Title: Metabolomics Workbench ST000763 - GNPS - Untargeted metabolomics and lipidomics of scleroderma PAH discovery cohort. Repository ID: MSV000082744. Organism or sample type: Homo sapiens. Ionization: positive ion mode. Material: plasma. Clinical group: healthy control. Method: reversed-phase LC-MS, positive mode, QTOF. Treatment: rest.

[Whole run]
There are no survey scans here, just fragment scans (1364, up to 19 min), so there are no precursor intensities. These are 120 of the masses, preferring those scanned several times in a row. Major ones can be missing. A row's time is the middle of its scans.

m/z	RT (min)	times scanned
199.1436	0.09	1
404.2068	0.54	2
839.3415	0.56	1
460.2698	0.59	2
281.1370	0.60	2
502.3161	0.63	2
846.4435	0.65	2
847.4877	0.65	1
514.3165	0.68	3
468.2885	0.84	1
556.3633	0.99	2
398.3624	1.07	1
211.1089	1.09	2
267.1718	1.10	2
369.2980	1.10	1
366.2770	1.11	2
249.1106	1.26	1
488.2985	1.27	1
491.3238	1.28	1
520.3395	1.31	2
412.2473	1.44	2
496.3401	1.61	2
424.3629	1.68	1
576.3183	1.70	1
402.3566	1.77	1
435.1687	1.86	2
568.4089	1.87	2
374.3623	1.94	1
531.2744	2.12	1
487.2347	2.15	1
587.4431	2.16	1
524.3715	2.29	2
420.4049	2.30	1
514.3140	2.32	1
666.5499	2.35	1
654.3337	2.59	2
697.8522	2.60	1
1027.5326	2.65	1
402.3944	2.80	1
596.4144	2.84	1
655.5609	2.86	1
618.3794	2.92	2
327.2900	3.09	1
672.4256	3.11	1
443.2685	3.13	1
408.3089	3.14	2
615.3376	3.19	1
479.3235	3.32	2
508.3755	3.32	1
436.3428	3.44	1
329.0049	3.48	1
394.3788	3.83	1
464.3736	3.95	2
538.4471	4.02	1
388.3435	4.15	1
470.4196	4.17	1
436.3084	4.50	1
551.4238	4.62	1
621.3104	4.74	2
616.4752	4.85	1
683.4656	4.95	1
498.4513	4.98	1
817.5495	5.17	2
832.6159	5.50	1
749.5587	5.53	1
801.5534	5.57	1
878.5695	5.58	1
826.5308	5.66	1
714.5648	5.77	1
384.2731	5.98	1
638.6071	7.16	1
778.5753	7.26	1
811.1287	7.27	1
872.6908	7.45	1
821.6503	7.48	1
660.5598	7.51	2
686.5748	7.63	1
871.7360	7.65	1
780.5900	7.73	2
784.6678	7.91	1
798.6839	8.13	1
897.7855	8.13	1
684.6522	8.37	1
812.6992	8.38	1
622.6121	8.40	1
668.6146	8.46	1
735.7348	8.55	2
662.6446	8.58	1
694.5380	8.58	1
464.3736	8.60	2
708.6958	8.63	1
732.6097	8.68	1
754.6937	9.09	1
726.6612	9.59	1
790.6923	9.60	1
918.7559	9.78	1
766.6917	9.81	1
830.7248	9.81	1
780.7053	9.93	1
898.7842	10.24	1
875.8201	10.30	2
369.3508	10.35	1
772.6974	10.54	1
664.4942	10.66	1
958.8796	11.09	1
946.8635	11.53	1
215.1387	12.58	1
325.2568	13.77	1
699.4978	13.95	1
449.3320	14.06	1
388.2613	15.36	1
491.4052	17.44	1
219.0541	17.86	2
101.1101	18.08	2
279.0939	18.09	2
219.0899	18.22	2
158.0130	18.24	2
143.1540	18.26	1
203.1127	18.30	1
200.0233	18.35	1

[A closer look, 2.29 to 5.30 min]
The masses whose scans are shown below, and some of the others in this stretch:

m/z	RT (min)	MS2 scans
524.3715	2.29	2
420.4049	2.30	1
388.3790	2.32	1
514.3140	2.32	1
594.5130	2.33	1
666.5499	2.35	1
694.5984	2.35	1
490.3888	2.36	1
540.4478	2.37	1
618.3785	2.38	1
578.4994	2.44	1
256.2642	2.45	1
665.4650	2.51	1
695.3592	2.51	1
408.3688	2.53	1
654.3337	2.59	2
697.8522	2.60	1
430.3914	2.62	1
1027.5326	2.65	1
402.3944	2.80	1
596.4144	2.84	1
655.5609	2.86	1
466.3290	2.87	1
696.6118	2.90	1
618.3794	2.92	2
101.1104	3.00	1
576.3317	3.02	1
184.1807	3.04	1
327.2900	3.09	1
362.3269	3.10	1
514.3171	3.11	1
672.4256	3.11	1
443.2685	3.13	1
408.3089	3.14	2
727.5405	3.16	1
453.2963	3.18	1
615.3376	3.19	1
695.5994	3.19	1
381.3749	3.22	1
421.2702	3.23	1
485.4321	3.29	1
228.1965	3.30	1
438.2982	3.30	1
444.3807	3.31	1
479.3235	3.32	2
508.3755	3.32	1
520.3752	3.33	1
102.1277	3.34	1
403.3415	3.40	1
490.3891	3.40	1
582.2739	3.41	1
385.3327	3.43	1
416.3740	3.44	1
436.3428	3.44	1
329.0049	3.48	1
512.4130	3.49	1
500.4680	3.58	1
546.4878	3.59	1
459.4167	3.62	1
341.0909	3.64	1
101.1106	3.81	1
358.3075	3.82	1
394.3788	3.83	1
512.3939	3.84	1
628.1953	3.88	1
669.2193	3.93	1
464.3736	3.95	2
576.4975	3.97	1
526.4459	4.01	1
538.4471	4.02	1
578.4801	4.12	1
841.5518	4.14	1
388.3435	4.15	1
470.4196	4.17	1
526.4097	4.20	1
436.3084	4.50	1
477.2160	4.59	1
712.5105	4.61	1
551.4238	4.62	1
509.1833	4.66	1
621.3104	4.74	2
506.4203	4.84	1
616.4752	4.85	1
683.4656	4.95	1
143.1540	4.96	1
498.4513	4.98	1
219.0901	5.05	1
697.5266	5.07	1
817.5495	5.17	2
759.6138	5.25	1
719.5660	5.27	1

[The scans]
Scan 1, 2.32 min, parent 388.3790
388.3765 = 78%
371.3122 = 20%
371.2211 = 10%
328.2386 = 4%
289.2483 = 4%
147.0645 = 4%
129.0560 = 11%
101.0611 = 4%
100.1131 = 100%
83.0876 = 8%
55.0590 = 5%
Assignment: Ion formula probably C23H50NO3+. (p = 0.64).
Annotated peaks:
- m/z 388.3765 precursor
- m/z 100.1131 C6H14N+

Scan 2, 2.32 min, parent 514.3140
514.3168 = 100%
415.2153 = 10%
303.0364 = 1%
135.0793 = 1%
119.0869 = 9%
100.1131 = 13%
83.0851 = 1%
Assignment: Small ions: 100.1131 C6H14N+, 83.0851 C6H11+.

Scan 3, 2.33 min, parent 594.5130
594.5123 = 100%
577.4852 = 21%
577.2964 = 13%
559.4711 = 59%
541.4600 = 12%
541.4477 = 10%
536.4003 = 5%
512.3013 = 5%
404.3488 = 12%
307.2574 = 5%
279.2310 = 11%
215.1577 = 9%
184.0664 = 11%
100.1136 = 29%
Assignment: Ion formula probably C36H68NO5+. This scan alone may not settle the call. (p = 0.77).
Annotated peaks:
- m/z 594.5123 precursor
- m/z 577.4852 C36H65O5+ (loss of NH3)
- m/z 559.4711 C36H63O4+ (loss of H2O + NH3)
- m/z 541.4600 C36H61O3+ (loss of 2 H2O + NH3)
- m/z 279.2310 C18H31O2+

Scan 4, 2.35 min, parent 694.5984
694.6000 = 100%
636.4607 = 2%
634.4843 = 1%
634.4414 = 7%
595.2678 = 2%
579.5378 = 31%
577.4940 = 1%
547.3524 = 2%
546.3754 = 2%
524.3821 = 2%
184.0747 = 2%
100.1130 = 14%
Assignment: Small ions: 100.1130 C6H14N+. Formula candidates: C42H80NO6+ 0.10.

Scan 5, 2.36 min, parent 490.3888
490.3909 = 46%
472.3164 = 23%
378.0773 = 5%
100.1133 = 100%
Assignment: Composition C30H52NO4+; not identified further. (p = 0.93).
Annotated peaks:
- m/z 490.3909 precursor
- m/z 100.1133 C6H14N+

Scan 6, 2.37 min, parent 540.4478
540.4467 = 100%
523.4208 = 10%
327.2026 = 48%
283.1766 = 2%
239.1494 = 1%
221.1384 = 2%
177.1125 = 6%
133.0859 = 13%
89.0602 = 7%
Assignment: C28H62NO8+; most likely C28H58O8 as [M+NH4]+. No structure assigned. (p = 0.87).
Annotated peaks:
- m/z 540.4467 precursor
- m/z 523.4208 C28H59O8+ (loss of NH3)
- m/z 327.2026 C14H31O8+
- m/z 283.1766 C12H27O7+
Structure candidates for C28H58O8 [M+NH4]+, most likely first:
- CCCCCCCCCCCCCCOCCOCCOCCOCCOCCOCCOCCO, p=26%
- CCCCCCCCCCCCC(C)OCCOCCOCCOCCOCCOCCOCCO (in silico), p=6%
- none of these, p=68%

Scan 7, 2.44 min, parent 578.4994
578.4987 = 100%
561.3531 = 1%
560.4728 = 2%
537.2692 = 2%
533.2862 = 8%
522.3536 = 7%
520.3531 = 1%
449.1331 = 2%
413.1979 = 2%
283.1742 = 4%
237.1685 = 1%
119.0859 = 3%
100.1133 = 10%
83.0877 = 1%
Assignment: Small ions: 119.0859 C9H11+, 100.1133 C6H14N+.

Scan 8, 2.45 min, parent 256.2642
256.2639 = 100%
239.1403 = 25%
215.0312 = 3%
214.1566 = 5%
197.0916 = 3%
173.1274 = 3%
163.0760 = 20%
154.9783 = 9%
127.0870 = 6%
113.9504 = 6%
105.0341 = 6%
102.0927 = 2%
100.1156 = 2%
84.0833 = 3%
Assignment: Ion formula probably C16H34NO+.

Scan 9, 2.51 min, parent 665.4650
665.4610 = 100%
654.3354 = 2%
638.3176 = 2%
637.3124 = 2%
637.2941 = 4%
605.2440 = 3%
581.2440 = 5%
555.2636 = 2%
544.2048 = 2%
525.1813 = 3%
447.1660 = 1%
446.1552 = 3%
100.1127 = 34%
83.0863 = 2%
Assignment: Small ions: 100.1127 C6H14N+, 83.0863 C6H11+.

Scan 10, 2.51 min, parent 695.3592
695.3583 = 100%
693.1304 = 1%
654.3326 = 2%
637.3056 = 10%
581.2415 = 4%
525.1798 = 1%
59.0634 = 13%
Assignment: Ion formula probably C35H57N2O8P2+. Another ion of the same compound would help confirm this. (p = 0.74).
Annotated peaks:
- m/z 695.3583 precursor
- m/z 654.3326 C33H54NO8P2+ (loss of C2H3N)
- m/z 637.3056 C33H51O8P2+ (loss of C2H6N2)
- m/z 581.2415 C29H43O8P2+
- m/z 525.1798 C25H35O8P2+

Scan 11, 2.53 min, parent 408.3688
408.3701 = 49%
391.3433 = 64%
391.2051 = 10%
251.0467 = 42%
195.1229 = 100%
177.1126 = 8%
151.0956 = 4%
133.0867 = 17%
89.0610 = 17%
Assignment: C22H50NO5+; most likely C22H46O5 as [M+NH4]+. No structure assigned. (p = 0.96). Class: Organooxygen compounds.
Annotated peaks:
- m/z 408.3701 precursor
- m/z 391.3433 C22H47O5+ (loss of NH3)
- m/z 195.1229 C8H19O5+
Structure candidates for C22H46O5 [M+NH4]+, most likely first:
- 2-[2-[2-(2-tetradecoxyethoxy)ethoxy]ethoxy]ethanol, CCCCCCCCCCCCCCOCCOCCOCCOCCO, p=50%
- none of these, p=50%

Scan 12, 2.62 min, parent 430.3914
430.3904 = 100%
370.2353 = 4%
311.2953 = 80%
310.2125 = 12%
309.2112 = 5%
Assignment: Formula candidates: C25H52NO4+ 0.11.

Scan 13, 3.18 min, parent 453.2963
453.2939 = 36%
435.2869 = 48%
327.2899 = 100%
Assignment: C22H46O7P+; most likely C22H45O7P as [M+H]+. No structure assigned. This scan alone may not settle the call. (p = 0.77).
Annotated peaks:
- m/z 453.2939 precursor
- m/z 435.2869 C22H44O6P+ (loss of H2O)
- m/z 327.2899 C20H39O3+
Structure candidates for C22H45O7P [M+H]+, most likely first:
- CCCCCCCCCCCCCCCCC(=O)OCC(O)COP(=O)(OC)OC (in silico), p=11%
- none of these, p=89%

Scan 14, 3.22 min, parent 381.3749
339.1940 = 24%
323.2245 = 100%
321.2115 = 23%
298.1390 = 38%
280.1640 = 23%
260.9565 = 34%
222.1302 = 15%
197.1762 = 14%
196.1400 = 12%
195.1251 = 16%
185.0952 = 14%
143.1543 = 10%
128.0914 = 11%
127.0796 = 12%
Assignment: Small ions: 143.1543 C8H19N2+.

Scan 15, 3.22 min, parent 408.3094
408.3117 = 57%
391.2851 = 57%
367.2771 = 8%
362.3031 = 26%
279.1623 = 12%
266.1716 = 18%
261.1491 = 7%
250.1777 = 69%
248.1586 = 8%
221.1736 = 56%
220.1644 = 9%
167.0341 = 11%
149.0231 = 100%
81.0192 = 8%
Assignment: C24H42NO4+; most likely C24H38O4 as [M+NH4]+. No structure assigned.

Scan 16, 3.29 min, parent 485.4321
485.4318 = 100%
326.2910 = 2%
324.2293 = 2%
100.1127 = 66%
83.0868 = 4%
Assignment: Ion formula probably C28H57N2O4+. (p = 0.59).
Annotated peaks:
- m/z 485.4318 precursor
- m/z 100.1127 C6H14N+
- m/z 83.0868 C6H11+

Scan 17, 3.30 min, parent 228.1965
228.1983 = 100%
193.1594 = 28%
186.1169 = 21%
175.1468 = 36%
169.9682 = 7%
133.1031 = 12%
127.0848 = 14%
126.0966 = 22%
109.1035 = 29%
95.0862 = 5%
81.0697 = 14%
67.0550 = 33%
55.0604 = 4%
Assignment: Mass differences fit H2O + NH3 to 193.1594. Small ions: 95.0862 C7H11+, 81.0697 C6H9+, 67.0550 C5H7+.

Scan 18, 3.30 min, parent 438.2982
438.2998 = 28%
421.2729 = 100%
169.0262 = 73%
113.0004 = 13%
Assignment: Mass differences fit NH3 to 421.2729. Formula candidates: C21H45NO6P+ 0.69; C26H41NNaO3+ 0.19. Under C21H45NO6P+: fragment formulas: 421.2729 C21H42O6P+, 169.0262 C4H10O5P+, 113.0004 CH6O4P+.

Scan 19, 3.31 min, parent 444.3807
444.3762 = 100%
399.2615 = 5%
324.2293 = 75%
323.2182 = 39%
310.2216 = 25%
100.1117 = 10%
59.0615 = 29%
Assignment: Small ions: 100.1117 C6H14N+, 59.0615 C2H7N2+.

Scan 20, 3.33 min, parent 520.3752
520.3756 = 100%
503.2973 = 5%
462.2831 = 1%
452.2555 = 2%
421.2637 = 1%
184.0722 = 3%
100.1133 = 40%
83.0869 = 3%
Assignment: Ion formula probably C27H55NO6P+. This scan alone may not settle the call. (p = 0.76).
Annotated peaks:
- m/z 520.3756 precursor
- m/z 100.1133 C6H14N+

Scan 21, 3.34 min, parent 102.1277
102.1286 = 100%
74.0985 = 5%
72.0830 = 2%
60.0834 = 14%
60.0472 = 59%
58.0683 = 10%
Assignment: Ion formula probably C6H16N+.

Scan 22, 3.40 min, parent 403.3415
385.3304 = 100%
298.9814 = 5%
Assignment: [M+H]+ of C23H46O5; a weak lead is [3-hydroxy-2,2-bis(hydroxymethyl)propyl] octadecanoate, CCCCCCCCCCCCCCCCCC(=O)OCC(CO)(CO)CO or something close to it. (p = 0.51). Class: Fatty Acyls.
Annotated peaks:
- m/z 385.3304 C23H45O4+ (loss of H2O)
Structure candidates for C23H46O5 [M+H]+, most likely first:
- [3-hydroxy-2,2-bis(hydroxymethyl)propyl] octadecanoate, CCCCCCCCCCCCCCCCCC(=O)OCC(CO)(CO)CO, p=22%
- CC(CCC(C(=O)OCC(CO)(CO)CO)C(C)CC(C)(C)C)CC(C)(C)C, p=6%
- none of these, p=72%

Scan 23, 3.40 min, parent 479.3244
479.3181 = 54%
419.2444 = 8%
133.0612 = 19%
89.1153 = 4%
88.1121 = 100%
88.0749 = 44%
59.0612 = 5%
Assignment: Small ions: 88.1121 C5H14N+, 88.0749 C4H10NO+.

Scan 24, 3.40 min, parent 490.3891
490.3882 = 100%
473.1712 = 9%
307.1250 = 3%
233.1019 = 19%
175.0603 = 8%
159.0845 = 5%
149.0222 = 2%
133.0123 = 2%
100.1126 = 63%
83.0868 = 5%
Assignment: Ion formula probably C30H52NO4+. (p = 0.69).
Annotated peaks:
- m/z 490.3882 precursor
- m/z 100.1126 C6H14N+

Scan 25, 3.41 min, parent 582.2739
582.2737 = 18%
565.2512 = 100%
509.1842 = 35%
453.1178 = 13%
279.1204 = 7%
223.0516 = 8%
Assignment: Ion formula probably C29H46NO7P2+. (p = 0.59).
Annotated peaks:
- m/z 582.2737 precursor
- m/z 565.2512 C29H43O7P2+ (loss of NH3)
- m/z 509.1842 C25H35O7P2+ (loss of C4H11N)
- m/z 223.0516 C11H12O3P+

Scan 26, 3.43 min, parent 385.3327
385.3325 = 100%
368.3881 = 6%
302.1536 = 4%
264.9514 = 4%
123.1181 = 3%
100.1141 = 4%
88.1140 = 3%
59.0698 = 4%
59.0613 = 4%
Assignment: Ion formula probably C23H45O4+. Another ion of the same compound would help confirm this.

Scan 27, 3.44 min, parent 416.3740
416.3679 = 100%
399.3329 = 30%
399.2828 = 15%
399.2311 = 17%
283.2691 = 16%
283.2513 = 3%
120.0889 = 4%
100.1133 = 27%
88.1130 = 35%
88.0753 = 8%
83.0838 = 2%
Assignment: Formula candidates: C24H50NO4+ 0.52. Under C24H50NO4+: fragment formulas: 100.1133 C6H14N+, 88.1130 C5H14N+, 88.0753 C4H10NO+.

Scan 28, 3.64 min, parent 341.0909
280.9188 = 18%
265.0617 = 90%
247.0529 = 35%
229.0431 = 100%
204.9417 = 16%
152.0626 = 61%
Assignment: Formula candidates: C13H17N4O5S+ 0.28.

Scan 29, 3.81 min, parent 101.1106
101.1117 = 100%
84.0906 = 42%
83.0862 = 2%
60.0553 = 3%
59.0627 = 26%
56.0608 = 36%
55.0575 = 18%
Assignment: Mass differences fit C3H6 to 59.0627.

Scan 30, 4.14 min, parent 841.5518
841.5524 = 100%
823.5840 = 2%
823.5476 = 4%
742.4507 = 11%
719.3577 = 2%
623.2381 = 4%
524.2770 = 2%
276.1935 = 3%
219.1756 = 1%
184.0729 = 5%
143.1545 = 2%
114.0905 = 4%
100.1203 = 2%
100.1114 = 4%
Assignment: Small ions: 143.1545 C8H19N2+, 100.1114 C6H14N+.

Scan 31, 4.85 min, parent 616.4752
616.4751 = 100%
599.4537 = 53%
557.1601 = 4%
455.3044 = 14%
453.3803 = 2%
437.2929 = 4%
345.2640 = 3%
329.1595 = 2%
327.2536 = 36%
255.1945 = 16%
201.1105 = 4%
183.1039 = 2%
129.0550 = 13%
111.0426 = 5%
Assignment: Ion formula probably C34H66NO8+. (p = 0.59).
Annotated peaks:
- m/z 616.4751 precursor
- m/z 599.4537 C34H63O8+ (loss of NH3)
- m/z 345.2640 C19H37O5+
- m/z 327.2536 C19H35O4+
- m/z 255.1945 C15H27O3+
- m/z 129.0550 C6H9O3+
Structure candidates for C34H62O8 [M+NH4]+, most likely first:
- CCCCCCCCCOC(=O)CCCCC(=O)OCCCCOC(=O)CCCCC(=O)OCCCCCCCCC (in silico), p=7%
- CC(C)CCCCCCOC(=O)CCCCC(=O)OCCCCOC(=O)CCCCC(=O)OCCCCCCC(C)C (in silico), p=3%
- none of these, p=90%

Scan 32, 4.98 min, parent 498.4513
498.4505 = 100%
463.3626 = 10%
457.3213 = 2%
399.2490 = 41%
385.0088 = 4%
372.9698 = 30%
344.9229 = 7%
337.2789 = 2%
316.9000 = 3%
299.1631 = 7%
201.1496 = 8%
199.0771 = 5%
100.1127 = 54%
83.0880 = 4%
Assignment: Ion formula probably C30H60NO4+.

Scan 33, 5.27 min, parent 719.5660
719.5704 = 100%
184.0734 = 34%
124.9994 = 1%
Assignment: C39H80N2O7P+; most likely C39H79N2O7P as [M+H]+. No structure assigned. (p = 0.78).
Annotated peaks:
- m/z 719.5704 precursor
- m/z 184.0734 C5H15NO4P+

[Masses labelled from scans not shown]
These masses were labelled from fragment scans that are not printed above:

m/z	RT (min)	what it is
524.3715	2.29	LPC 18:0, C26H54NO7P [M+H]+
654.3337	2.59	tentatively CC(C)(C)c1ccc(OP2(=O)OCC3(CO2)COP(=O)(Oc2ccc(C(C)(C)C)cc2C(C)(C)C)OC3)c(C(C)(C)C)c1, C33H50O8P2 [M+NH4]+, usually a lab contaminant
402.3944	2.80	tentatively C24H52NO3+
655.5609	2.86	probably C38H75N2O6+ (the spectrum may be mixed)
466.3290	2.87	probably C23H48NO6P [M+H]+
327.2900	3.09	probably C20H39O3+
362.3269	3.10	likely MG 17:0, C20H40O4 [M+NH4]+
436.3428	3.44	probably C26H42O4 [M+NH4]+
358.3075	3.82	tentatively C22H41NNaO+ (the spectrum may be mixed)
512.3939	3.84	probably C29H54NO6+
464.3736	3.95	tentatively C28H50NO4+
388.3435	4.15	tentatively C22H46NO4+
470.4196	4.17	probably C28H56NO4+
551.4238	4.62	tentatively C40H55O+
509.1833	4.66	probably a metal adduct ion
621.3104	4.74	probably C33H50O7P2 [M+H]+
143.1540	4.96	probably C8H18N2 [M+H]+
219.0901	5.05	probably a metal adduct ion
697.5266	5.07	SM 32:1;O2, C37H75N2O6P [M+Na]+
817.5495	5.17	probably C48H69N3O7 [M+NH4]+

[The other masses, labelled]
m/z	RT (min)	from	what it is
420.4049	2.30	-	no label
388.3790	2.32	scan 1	tentatively C23H50NO3+
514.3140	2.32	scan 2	no label
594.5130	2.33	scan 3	tentatively C36H68NO5+
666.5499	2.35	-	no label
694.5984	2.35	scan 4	no label
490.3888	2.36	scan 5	C30H52NO4+
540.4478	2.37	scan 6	probably C28H58O8 [M+NH4]+, in a PEG-type series, so probably a contaminant
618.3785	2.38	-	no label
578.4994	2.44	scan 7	no label
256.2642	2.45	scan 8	tentatively C16H34NO+
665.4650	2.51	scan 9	no label
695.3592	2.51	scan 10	tentatively C35H57N2O8P2+
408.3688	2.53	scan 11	probably C22H46O5 [M+NH4]+, in a PEG-type series, so probably a contaminant
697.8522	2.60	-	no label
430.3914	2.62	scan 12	no label
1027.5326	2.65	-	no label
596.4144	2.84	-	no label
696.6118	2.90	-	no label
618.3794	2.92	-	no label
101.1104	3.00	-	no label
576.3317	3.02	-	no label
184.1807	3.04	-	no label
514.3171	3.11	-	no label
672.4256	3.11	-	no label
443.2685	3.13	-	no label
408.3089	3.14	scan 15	probably C24H38O4 [M+NH4]+
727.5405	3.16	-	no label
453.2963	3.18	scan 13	probably C22H45O7P [M+H]+
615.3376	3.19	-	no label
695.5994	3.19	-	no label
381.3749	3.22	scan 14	no label
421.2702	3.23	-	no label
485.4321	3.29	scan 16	tentatively C28H57N2O4+
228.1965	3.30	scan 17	no label
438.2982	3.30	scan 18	no label
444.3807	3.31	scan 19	no label
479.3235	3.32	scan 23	no label
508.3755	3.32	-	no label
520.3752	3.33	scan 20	tentatively C27H55NO6P+
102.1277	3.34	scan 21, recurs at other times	tentatively C6H16N+ (perhaps background, or a peak's tail)
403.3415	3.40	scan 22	tentatively [3-hydroxy-2,2-bis(hydroxymethyl)propyl] octadecanoate or an isomer, C23H46O5 [M+H]+, usually a lab contaminant
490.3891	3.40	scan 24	tentatively C30H52NO4+
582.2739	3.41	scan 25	tentatively C29H46NO7P2+
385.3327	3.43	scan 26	tentatively C23H45O4+
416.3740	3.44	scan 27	no label
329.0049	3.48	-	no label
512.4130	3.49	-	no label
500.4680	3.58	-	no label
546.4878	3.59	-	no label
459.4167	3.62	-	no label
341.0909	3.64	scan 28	no label
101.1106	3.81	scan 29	no label
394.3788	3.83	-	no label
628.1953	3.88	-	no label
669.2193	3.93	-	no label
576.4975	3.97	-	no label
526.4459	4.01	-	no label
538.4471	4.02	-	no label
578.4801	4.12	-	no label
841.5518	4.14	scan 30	no label
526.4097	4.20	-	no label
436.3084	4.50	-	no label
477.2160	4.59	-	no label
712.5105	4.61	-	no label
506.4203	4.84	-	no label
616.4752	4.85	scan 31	tentatively C34H66NO8+
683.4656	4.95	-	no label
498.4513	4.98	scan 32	tentatively C30H60NO4+
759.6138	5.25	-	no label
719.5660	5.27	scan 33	probably C39H79N2O7P [M+H]+